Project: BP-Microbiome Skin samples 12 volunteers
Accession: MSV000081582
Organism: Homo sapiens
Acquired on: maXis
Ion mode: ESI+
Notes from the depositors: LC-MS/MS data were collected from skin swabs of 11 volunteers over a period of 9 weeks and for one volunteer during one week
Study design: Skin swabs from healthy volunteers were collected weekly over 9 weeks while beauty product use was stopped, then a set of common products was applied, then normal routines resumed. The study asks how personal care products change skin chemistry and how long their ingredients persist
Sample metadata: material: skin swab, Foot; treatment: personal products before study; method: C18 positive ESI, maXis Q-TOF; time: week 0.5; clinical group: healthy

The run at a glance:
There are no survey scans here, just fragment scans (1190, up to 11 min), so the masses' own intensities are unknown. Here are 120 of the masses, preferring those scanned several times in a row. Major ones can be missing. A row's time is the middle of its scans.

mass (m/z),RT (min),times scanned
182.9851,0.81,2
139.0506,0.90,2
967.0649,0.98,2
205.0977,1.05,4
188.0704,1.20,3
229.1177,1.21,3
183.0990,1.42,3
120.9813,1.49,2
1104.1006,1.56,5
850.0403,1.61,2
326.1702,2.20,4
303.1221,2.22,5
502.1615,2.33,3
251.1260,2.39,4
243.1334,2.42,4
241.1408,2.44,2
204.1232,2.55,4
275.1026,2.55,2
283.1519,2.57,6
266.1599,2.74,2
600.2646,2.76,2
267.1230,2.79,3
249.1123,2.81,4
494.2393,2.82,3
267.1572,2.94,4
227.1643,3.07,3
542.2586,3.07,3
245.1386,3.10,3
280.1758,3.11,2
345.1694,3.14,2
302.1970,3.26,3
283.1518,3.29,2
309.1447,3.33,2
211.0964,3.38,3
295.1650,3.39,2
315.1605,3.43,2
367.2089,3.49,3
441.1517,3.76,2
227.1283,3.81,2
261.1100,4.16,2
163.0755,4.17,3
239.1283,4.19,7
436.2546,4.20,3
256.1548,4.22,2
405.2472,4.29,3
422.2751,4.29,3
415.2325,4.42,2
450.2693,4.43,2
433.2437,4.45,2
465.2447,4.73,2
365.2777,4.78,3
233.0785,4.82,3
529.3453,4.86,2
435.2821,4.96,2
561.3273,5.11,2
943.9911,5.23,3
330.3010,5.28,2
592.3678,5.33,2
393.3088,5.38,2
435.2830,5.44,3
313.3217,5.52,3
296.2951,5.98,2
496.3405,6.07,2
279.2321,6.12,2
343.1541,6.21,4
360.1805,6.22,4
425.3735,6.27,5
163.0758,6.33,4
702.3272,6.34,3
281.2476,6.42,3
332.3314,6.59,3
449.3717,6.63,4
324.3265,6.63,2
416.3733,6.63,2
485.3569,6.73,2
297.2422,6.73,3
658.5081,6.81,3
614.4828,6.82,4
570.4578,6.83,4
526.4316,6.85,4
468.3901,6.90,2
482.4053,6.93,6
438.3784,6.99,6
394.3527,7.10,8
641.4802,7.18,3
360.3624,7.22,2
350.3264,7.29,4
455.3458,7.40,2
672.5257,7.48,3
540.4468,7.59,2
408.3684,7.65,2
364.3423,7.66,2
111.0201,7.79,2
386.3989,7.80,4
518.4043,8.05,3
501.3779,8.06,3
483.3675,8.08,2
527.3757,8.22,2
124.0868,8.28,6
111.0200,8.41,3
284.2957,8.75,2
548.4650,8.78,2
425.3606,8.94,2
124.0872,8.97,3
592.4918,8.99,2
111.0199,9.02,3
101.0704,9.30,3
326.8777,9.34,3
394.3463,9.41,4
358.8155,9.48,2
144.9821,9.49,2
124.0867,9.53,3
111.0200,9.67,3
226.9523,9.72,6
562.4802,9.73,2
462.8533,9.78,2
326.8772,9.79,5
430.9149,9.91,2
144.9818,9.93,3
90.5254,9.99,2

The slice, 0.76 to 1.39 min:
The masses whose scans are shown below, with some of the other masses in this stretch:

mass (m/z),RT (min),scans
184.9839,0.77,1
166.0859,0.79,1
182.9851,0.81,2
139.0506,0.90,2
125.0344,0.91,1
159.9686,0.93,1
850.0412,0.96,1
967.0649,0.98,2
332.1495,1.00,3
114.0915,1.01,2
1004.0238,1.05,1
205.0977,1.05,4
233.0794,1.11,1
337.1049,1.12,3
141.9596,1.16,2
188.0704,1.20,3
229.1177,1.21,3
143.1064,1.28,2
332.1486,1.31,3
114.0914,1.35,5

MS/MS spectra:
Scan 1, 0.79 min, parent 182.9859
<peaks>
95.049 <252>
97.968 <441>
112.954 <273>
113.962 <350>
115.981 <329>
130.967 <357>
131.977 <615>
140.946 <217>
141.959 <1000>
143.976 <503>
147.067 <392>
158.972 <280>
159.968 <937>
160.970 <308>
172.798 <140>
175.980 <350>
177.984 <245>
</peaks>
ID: Likely inorganic or metal-containing ion.

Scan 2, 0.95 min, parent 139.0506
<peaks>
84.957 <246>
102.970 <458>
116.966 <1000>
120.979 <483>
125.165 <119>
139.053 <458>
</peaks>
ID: Ion formula probably C6H7N2O2+. This scan alone may not settle the call. Some main peaks are unassigned, so the spectrum may be mixed.

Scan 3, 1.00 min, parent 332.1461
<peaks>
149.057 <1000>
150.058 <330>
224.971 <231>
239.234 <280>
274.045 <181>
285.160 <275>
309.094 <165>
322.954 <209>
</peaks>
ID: Ion formula probably C18H22NO5+. This scan alone may not settle the call. Some main peaks are unassigned, so the spectrum may be mixed.

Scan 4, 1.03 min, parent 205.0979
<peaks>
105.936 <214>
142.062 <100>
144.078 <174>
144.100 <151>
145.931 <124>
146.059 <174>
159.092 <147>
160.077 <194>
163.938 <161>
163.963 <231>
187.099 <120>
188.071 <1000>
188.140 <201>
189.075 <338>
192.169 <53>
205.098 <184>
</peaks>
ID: C11H13N2O2+; most likely C11H12N2O2 as [M+H]+. No structure assigned. Some main peaks are unassigned, so the spectrum may be mixed.

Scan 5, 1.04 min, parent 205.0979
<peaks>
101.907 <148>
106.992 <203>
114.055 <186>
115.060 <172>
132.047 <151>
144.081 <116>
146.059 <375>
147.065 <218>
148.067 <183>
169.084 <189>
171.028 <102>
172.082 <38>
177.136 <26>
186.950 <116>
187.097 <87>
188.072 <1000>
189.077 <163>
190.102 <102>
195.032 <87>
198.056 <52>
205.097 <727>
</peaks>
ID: C11H13N2O2+; most likely C11H12N2O2 as [M+H]+. No structure assigned.

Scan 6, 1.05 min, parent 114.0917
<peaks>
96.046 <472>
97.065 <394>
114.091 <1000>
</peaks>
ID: Composition C6H12NO+; not identified further. This scan alone may not settle the call.

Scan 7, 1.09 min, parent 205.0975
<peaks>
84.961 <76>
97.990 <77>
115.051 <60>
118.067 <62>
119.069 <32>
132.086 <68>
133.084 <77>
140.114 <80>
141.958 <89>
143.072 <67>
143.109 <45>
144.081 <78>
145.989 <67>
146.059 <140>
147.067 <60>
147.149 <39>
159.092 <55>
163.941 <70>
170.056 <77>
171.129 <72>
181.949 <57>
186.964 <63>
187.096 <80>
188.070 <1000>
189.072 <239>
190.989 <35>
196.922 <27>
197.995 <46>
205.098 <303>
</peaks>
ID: C11H13N2O2+; most likely C11H12N2O2 as [M+H]+. No structure assigned.
Possible structures for C11H12N2O2 [M+H]+ (probability): Tryptophan, NC(Cc1c[nH]c2ccccc12)C(=O)O 24%; 2-(1H-indol-3-ylmethylamino)acetic acid, O=C(O)CNCc1c[nH]c2ccccc12 4%; none of these 72%
Peak assignments: 205.098 = C11H13N2O2+ (precursor); 188.070 = C11H10NO2+; 159.092 = C10H11N2+; 146.059 = C9H8NO+; 144.081 = C10H10N+; 115.051 = C4H7N2O2+

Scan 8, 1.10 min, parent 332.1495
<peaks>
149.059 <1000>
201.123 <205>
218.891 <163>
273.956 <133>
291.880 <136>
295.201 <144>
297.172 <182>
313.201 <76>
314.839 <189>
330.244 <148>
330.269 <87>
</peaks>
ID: Ion formula probably C18H22NO5+.

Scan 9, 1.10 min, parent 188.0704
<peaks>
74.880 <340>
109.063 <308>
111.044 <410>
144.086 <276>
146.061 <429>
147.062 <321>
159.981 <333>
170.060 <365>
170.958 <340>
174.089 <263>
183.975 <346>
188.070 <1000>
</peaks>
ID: Ion formula probably C11H10NO2+. Some main peaks are unassigned, so the spectrum may be mixed.

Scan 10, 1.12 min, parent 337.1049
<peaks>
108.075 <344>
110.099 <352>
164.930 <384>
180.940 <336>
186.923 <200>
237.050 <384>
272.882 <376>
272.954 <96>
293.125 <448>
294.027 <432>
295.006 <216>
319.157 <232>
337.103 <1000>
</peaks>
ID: Ion formula probably C18H18NaO5+. Another ion of the same compound would help confirm this. Some main peaks are unassigned, so the spectrum may be mixed.

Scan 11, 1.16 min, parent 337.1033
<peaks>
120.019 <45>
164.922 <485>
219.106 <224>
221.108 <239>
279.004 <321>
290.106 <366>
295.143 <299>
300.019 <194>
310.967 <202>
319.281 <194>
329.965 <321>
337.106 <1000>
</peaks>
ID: Ion formula probably C18H18NaO5+. Another ion of the same compound would help confirm this. Some main peaks are unassigned, so the spectrum may be mixed.

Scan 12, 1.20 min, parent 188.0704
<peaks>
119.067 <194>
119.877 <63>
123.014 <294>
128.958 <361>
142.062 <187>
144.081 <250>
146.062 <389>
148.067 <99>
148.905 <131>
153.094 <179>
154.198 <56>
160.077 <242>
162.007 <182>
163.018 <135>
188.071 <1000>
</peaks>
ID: Ion formula probably C11H10NO2+. Some main peaks are unassigned, so the spectrum may be mixed.

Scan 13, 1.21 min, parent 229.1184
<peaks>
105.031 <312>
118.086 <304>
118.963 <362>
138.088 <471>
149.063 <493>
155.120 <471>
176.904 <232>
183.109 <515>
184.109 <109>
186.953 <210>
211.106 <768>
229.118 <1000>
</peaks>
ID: Composition C10H17N2O4+; not identified further. This scan alone may not settle the call.

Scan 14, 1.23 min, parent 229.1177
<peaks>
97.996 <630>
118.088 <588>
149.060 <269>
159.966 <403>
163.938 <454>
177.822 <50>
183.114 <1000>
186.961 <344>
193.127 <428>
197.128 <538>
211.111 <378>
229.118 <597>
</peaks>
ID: C10H17N2O4+; most likely C10H16N2O4 as [M+H]+. No structure assigned.

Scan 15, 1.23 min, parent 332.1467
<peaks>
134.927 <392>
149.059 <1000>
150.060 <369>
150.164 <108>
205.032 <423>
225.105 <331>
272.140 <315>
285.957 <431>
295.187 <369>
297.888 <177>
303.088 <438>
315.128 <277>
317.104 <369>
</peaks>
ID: Ion formula probably C18H22NO5+. This scan alone may not settle the call. Some main peaks are unassigned, so the spectrum may be mixed.

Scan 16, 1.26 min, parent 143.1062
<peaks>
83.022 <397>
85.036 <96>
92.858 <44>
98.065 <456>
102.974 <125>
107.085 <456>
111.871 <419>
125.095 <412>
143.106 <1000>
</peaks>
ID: Ion formula probably C8H15O2+.

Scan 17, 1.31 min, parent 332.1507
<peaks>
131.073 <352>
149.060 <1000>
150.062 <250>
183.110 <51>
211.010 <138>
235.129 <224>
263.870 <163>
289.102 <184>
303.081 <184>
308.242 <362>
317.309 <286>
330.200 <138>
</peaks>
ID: Ion formula probably C18H22NO5+. This scan alone may not settle the call. Some main peaks are unassigned, so the spectrum may be mixed.

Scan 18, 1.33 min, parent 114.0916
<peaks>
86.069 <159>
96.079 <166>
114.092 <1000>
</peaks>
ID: Composition C6H12NO+; not identified further. This scan alone may not settle the call.

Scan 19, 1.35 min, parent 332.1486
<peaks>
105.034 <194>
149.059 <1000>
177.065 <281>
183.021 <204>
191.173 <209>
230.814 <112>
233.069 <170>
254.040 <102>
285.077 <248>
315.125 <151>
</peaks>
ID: Ion formula probably C18H22NO5+.
Peak assignments: 315.125 = C18H19O5+; 149.059 = C9H9O2+; 105.034 = C7H5O+

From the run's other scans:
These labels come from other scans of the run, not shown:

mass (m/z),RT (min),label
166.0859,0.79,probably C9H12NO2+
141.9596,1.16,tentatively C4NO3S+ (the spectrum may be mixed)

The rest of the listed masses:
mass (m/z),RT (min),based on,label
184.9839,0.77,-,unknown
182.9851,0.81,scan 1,probably an inorganic or metal-containing ion
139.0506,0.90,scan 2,tentatively C6H7N2O2+ (the spectrum may be mixed)
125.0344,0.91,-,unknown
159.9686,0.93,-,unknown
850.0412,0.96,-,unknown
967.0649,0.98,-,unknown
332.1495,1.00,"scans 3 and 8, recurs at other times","tentatively C18H22NO5+ (the spectrum may be mixed) (perhaps background, or a peak's tail)"
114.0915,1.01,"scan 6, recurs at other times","probably C6H12NO+ (perhaps background, or a peak's tail)"
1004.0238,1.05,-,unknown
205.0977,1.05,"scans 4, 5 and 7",probably C11H12N2O2 [M+H]+ (the spectrum may be mixed)
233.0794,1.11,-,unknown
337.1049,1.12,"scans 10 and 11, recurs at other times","tentatively C18H18NaO5+ (the spectrum may be mixed) (perhaps background, or a peak's tail)"
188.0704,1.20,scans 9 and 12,tentatively C11H10NO2+ (the spectrum may be mixed)
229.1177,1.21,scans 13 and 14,probably C10H16N2O4 [M+H]+
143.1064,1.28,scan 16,tentatively C8H15O2+
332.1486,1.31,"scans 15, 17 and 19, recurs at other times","tentatively C18H22NO5+ (the spectrum may be mixed) (perhaps background, or a peak's tail)"
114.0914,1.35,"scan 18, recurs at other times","probably C6H12NO+ (perhaps background, or a peak's tail)"